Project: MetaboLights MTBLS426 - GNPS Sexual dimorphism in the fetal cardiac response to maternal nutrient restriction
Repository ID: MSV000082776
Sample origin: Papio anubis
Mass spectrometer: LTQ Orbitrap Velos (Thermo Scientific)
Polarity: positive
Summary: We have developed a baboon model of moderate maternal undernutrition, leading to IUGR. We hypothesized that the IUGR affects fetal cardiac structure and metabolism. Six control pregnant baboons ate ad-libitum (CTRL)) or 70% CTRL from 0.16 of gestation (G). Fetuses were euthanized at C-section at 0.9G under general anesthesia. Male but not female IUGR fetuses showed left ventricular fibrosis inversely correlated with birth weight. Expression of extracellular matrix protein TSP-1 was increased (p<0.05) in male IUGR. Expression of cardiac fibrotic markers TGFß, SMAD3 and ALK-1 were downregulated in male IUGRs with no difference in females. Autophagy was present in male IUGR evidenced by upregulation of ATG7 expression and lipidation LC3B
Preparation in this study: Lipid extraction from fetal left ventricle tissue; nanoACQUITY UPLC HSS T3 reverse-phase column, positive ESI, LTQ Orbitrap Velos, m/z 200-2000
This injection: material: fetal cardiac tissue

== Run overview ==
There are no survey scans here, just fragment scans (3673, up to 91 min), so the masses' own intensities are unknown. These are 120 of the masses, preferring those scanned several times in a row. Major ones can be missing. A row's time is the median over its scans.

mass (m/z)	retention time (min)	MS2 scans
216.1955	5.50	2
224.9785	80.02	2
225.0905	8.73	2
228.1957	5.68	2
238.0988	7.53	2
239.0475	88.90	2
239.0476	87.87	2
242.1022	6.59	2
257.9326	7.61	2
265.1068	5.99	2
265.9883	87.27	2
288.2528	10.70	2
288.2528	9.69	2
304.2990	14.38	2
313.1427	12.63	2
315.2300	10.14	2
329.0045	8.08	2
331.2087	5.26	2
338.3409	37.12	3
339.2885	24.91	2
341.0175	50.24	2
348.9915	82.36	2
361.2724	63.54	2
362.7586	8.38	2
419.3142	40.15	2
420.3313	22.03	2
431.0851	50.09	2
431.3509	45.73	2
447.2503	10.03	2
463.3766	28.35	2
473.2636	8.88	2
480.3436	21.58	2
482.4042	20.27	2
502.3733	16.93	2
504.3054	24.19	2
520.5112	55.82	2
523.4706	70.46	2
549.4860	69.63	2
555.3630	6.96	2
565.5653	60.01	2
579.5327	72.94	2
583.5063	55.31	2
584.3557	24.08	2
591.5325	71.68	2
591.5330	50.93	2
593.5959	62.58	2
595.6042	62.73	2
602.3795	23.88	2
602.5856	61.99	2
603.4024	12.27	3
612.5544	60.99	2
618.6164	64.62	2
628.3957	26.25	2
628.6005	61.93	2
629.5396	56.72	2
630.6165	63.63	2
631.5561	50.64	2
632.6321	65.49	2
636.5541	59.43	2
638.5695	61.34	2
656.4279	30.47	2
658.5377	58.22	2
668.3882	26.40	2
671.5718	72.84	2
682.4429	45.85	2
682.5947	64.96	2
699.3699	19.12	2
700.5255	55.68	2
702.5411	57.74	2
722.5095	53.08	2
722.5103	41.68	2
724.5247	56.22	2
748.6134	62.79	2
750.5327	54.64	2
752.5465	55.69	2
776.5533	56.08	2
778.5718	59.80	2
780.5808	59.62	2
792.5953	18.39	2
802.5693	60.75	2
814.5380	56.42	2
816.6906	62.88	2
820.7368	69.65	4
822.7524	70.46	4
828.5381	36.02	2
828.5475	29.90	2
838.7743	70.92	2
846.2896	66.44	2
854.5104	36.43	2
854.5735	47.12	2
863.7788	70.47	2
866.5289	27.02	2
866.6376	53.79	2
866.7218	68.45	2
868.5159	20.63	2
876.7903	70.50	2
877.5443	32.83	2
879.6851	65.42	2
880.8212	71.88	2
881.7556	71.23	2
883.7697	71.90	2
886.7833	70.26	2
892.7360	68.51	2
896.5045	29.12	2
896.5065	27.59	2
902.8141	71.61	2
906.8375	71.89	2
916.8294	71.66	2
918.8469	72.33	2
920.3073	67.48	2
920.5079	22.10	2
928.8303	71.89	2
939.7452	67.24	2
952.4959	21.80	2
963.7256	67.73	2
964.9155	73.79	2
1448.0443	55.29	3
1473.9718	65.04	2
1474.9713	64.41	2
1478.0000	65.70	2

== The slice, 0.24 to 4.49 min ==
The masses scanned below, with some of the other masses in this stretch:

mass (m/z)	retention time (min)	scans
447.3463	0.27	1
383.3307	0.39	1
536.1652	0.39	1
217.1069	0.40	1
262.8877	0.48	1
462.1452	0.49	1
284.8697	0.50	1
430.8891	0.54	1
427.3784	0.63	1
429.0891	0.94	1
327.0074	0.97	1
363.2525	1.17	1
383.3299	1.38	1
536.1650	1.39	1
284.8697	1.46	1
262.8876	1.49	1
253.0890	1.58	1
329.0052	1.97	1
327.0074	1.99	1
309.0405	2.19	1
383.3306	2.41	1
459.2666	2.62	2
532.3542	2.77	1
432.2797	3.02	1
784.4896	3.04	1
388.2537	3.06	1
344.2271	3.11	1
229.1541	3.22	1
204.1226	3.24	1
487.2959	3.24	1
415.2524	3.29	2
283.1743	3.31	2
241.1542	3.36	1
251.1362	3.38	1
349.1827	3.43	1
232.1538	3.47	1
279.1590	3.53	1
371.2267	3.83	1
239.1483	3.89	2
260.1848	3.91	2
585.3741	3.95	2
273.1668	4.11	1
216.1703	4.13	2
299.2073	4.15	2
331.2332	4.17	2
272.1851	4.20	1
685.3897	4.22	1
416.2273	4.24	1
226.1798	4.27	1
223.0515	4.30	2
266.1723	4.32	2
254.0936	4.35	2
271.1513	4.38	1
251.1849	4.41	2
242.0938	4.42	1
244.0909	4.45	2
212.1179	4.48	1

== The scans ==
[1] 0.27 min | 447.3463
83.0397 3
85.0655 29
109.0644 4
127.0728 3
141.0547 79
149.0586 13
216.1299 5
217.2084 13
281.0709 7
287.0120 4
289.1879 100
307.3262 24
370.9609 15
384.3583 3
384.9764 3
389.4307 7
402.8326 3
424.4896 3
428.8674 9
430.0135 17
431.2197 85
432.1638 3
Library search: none. Formula: undetermined. Small ions: 141.0547 C7H9O3+, 85.0655 C5H9O+.

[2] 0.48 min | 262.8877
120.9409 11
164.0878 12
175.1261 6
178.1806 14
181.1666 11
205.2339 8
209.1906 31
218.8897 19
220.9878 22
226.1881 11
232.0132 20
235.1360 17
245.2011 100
Likely inorganic or metal-containing ion. A better scan would help confirm this.

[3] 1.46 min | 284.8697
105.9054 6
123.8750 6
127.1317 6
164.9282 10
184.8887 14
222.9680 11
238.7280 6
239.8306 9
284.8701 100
Likely inorganic or metal-containing ion.

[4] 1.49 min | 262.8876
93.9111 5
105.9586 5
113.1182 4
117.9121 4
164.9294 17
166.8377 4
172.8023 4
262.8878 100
Likely inorganic or metal-containing ion.

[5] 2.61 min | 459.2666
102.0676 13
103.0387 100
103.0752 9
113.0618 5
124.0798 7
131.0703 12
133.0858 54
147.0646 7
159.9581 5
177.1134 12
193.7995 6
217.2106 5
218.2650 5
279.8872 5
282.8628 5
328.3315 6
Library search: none. Formula: undetermined. Small ions: 133.0858 C6H13O3+, 131.0703 C6H11O3+, 103.0752 C5H11O2+, 103.0387 C4H7O3+.

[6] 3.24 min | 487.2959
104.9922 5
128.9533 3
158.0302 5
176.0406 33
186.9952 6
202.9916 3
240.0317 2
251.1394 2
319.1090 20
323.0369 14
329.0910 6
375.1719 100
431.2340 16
[M+H]+ of C29H43O4P; best candidate, uncertain: CC(C)(C)c1cc2c(c(C(C)(C)C)c1)OP(=O)(O)Oc1c(cc(C(C)(C)C)cc1C(C)(C)C)C2. A better scan would help confirm this.
Peak assignments: 319.1090 C17H20O4P+; 375.1719 C21H28O4P+; 431.2340 C25H36O4P+ loss of C4H8
Ranked candidates for C29H43O4P [M+H]+: 0.53 CC(C)(C)c1cc2c(c(C(C)(C)C)c1)OP(=O)(O)Oc1c(cc(C(C)(C)C)cc1C(C)(C)C)C2; 0.47 other

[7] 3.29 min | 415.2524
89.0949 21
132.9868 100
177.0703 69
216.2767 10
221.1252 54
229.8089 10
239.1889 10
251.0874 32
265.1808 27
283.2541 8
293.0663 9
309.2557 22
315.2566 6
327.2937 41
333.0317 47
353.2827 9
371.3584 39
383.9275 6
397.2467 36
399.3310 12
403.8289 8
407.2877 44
Ion formula probably C18H39O10+. A better scan would help confirm this. Much of the strong signal is not assigned to this ion.

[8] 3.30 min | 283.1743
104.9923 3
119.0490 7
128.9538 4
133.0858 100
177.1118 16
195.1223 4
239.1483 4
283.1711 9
Likely Hexaethylene glycol, OCCOCCOCCOCCOCCOCCO (C12H26O7, [M+H]+).
Peak assignments: 119.0490 C8H7O+; 133.0858 C6H13O3+; 177.1118 C8H17O4+; 195.1223 C8H19O5+ loss of C4H8O2; 239.1483 C10H23O6+ loss of C2H4O
Ranked candidates for C12H26O7 [M+H]+: 0.83 Hexaethylene glycol, OCCOCCOCCOCCOCCOCCO; 0.17 other

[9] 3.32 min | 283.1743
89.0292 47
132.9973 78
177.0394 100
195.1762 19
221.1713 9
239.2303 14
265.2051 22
Composition C12H27O7+; not identified further. A better scan would help confirm this. Much of the strong signal is not assigned to this ion.

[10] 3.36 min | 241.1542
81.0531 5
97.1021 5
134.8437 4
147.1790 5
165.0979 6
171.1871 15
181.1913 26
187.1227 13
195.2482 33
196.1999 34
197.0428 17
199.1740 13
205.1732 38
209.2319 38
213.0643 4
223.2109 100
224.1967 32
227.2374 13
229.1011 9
Ion formula probably C12H21N2O3+. A better scan would help confirm this. Much of the strong signal is not assigned to this ion.

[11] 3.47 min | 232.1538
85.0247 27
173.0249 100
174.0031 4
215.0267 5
Composition C11H22NO4+; not identified further. A better scan would help confirm this. Much of the strong signal is not assigned to this ion.

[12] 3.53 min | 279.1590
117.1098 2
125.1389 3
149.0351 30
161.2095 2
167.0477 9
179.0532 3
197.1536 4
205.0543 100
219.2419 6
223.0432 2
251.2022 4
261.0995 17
Ion formula probably C16H23O4+. A better scan would help confirm this. Much of the strong signal is not assigned to this ion.

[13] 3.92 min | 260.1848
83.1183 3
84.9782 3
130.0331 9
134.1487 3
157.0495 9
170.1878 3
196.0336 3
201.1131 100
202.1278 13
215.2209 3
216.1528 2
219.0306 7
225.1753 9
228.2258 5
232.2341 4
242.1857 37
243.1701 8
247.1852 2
Ion formula probably C13H26NO4+.

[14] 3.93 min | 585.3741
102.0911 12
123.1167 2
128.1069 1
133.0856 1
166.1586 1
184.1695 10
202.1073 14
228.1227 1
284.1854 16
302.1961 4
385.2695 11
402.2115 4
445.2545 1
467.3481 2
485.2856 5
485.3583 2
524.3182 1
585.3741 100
Likely formula C30H52N2O9 ([M+H]+, ion C30H53N2O9+).
Peak assignments: 102.0911 C5H12NO+; 123.1167 C9H15+; 128.1069 C7H14NO+; 166.1586 C11H20N+; 184.1695 C11H22NO+; 202.1073 C9H16NO4+; 284.1854 C15H26NO4+; 302.1961 C15H28NO5+; 385.2695 C20H37N2O5+; 402.2115 C19H32NO8+; 445.2545 C21H37N2O8+; 467.3481 C26H47N2O5+; 485.2856 C24H41N2O8+; 485.3583 C26H49N2O6+; 585.3741 C30H53N2O9+ precursor

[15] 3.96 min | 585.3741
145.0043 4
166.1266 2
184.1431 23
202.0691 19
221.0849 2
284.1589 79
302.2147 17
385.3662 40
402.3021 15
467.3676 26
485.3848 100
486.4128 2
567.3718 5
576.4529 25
Ion formula probably C30H53N2O9+. A better scan would help confirm this.
Peak assignments: 385.3662 C24H49O3+; 402.3021 C28H38N2+•; 485.3848 C28H53O6+ loss of C2N2O3

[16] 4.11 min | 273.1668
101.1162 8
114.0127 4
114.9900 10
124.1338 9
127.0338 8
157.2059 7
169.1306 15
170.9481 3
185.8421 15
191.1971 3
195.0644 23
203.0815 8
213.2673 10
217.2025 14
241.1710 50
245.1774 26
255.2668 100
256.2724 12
Ion formula probably C12H26NaO5+. This ion alone may not settle the call. Much of the strong signal is not assigned to this ion.

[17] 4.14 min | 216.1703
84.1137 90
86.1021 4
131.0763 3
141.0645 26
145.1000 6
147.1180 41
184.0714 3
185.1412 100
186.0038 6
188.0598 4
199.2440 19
Composition C10H22N3O2+; not identified further. A better scan would help confirm this. Much of the strong signal is not assigned to this ion.

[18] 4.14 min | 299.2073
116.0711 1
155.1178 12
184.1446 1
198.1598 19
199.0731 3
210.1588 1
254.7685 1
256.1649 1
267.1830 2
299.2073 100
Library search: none. Formula candidates: C14H27N4O3+, score 0.59. If right, neutral C14H26N4O3, [M+H]+. Assuming C14H27N4O3+: peaks explained: 256.1649 C12H22N3O3+, 210.1588 C11H20N3O+, 198.1598 C10H20N3O+, 184.1446 C9H18N3O+, 155.1178 C8H15N2O+.

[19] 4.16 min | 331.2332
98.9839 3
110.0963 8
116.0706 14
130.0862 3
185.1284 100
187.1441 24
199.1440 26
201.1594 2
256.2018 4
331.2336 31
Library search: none. Formula candidates: C15H31N4O4+, score 0.86. If right, neutral C15H30N4O4, [M+H]+. Assuming C15H31N4O4+: fragment formulas: 199.1440 C10H19N2O2+, 187.1441 C9H19N2O2+, 185.1284 C9H17N2O2+, 116.0706 C5H10NO2+, 110.0963 C7H12N+.

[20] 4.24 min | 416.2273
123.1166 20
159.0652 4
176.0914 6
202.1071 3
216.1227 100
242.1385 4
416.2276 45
Likely formula C20H33NO8 ([M+H]+, ion C20H34NO8+).
Peak assignments: 123.1166 C9H15+; 176.0914 C7H14NO4+; 216.1227 C10H18NO4+; 242.1385 C12H20NO4+; 416.2276 C20H34NO8+ precursor
Ranked candidates for C20H33NO8 [M+H]+: 0.13 COC(=O)CCC(=O)OCCN1C(C)(C)CC(OC(=O)CCC(=O)O)CC1(C)C (in silico); 0.87 other

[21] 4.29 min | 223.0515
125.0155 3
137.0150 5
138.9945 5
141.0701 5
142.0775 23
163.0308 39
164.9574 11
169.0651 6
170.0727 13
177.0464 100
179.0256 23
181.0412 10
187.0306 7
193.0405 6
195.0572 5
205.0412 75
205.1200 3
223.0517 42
Likely formula C12H11ClO2 ([M+H]+, ion C12H12ClO2+).
Peak assignments: 137.0150 C8H6Cl+ loss of C4H6O2; 138.9945 C7H4ClO+ loss of C5H8O; 141.0701 C11H9+ loss of CH3ClO2; 142.0775 C11H10+•; 163.0308 C10H8Cl+ loss of C2H4O2; 169.0651 C12H9O+; 170.0727 C12H10O+•; 177.0464 C11H10Cl+ loss of CH2O2; 179.0256 C10H8ClO+ loss of C2H4O; 181.0412 C10H10ClO+ loss of C2H2O; 187.0306 C12H8Cl+ loss of 2 H2O; 193.0405 C11H10ClO+ loss of CH2O; 195.0572 C11H12ClO+ loss of CO; 205.0412 C12H10ClO+ loss of H2O; 223.0517 C12H12ClO2+ precursor
Ranked candidates for C12H11ClO2 [M+H]+: 0.08 4-(4-chlorophenyl)cyclohexane-1,2-dione, O=C1CCC(c2ccc(Cl)cc2)CC1=O; 0.05 2-(4-chlorophenyl)-4-methyl-2,3-dihydropyran-6-one, CC1=CC(=O)OC(c2ccc(Cl)cc2)C1; 0.87 other

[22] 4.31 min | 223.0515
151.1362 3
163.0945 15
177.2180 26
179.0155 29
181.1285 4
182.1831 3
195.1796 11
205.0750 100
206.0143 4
Composition C12H12ClO2+; not identified further. A better scan would help confirm this. Much of the strong signal is not assigned to this ion.

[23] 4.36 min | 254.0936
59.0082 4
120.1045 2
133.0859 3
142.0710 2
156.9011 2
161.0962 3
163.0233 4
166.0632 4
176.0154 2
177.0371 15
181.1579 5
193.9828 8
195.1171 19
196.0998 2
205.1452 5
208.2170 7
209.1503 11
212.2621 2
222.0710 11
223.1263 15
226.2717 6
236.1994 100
Composition C13H17ClNO2+; not identified further. A better scan would help confirm this. Much of the strong signal is not assigned to this ion.

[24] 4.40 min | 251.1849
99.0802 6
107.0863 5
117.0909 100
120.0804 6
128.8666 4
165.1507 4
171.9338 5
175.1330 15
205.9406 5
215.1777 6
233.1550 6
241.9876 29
Likely formula C12H26O5 ([M+H]+, ion C12H27O5+). A better scan would help confirm this.
Peak assignments: 99.0802 C6H11O+; 107.0863 C8H11+; 117.0909 C6H13O2+; 175.1330 C9H19O3+ loss of C3H8O2
Ranked candidates for C12H26O5 [M+H]+: 0.40 Tetrapropylene glycol, CC(O)COC(C)COC(C)COC(C)CO; 0.07 CC(O)COC(C)COCC(C)OCC(C)O; 0.06 CC(O)COCC(C)OC(C)COCC(C)O; 0.05 1-[2-[2-(2-hydroxypropoxy)propoxy]propoxy]propan-2-ol, CC(O)COCC(C)OCC(C)OCC(C)O; 0.42 other

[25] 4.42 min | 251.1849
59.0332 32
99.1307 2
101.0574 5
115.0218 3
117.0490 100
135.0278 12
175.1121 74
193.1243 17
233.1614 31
Composition C12H27O5+; not identified further. A better scan would help confirm this. Much of the strong signal is not assigned to this ion.

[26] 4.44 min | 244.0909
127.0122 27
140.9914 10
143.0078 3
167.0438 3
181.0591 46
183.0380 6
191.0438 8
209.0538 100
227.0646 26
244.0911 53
Ion formula probably C12H17ClNO2+. What was isolated is the M+2 isotope of that ion.

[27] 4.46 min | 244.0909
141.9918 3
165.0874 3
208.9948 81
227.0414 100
Ion formula probably C12H17ClNO2+. What was isolated is the M+2 isotope of that ion.

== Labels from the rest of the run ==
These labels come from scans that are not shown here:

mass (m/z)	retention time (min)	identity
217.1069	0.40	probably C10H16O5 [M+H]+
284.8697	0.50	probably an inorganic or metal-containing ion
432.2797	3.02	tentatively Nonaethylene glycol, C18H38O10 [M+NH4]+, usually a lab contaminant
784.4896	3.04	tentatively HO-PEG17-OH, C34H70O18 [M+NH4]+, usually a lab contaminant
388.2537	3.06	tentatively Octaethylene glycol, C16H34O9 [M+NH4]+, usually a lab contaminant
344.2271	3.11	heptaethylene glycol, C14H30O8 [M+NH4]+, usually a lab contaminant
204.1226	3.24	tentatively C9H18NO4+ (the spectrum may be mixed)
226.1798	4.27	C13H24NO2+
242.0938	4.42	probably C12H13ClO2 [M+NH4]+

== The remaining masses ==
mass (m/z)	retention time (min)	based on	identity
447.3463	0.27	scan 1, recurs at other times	unlabelled (perhaps background, or a peak's tail)
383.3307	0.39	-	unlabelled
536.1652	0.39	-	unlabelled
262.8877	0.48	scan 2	probably an inorganic or metal-containing ion
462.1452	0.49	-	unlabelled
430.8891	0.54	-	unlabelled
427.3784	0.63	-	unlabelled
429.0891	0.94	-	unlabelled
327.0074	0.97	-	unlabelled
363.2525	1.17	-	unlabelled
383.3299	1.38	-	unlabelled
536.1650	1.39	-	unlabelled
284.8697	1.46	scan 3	probably an inorganic or metal-containing ion
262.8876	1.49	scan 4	probably an inorganic or metal-containing ion
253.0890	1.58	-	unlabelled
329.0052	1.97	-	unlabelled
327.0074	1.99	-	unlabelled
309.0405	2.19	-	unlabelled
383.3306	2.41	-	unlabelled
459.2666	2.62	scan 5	unlabelled
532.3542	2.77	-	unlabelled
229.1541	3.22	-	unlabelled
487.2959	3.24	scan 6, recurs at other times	tentatively CC(C)(C)c1cc2c(c(C(C)(C)C)c1)OP(=O)(O)Oc1c(cc(C(C)(C)C)cc1C(C)(C)C)C2, C29H43O4P [M+H]+, usually a lab contaminant (perhaps background, or a peak's tail)
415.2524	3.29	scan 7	tentatively C18H39O10+ (the spectrum may be mixed)
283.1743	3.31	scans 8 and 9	likely Hexaethylene glycol, C12H26O7 [M+H]+, usually a lab contaminant
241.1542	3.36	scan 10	tentatively C12H21N2O3+ (the spectrum may be mixed)
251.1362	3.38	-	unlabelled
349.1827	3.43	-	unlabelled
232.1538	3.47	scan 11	probably C11H22NO4+ (the spectrum may be mixed)
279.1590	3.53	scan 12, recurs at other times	tentatively C16H23O4+ (the spectrum may be mixed) (perhaps background, or a peak's tail)
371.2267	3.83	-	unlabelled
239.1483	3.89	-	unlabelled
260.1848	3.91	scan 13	tentatively C13H26NO4+
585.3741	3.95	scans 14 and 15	probably C30H52N2O9 [M+H]+
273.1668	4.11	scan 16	tentatively C12H26NaO5+ (the spectrum may be mixed)
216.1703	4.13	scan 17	probably C10H22N3O2+ (the spectrum may be mixed)
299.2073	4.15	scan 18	unlabelled
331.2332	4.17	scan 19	unlabelled
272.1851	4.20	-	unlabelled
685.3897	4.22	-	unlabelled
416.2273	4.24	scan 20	probably C20H33NO8 [M+H]+
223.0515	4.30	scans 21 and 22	probably C12H11ClO2 [M+H]+
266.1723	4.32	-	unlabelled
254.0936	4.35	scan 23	probably C13H17ClNO2+ (the spectrum may be mixed)
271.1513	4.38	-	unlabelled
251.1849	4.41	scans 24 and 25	probably C12H26O5 [M+H]+
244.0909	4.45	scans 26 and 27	perhaps an isotope peak of C12H17ClNO2+
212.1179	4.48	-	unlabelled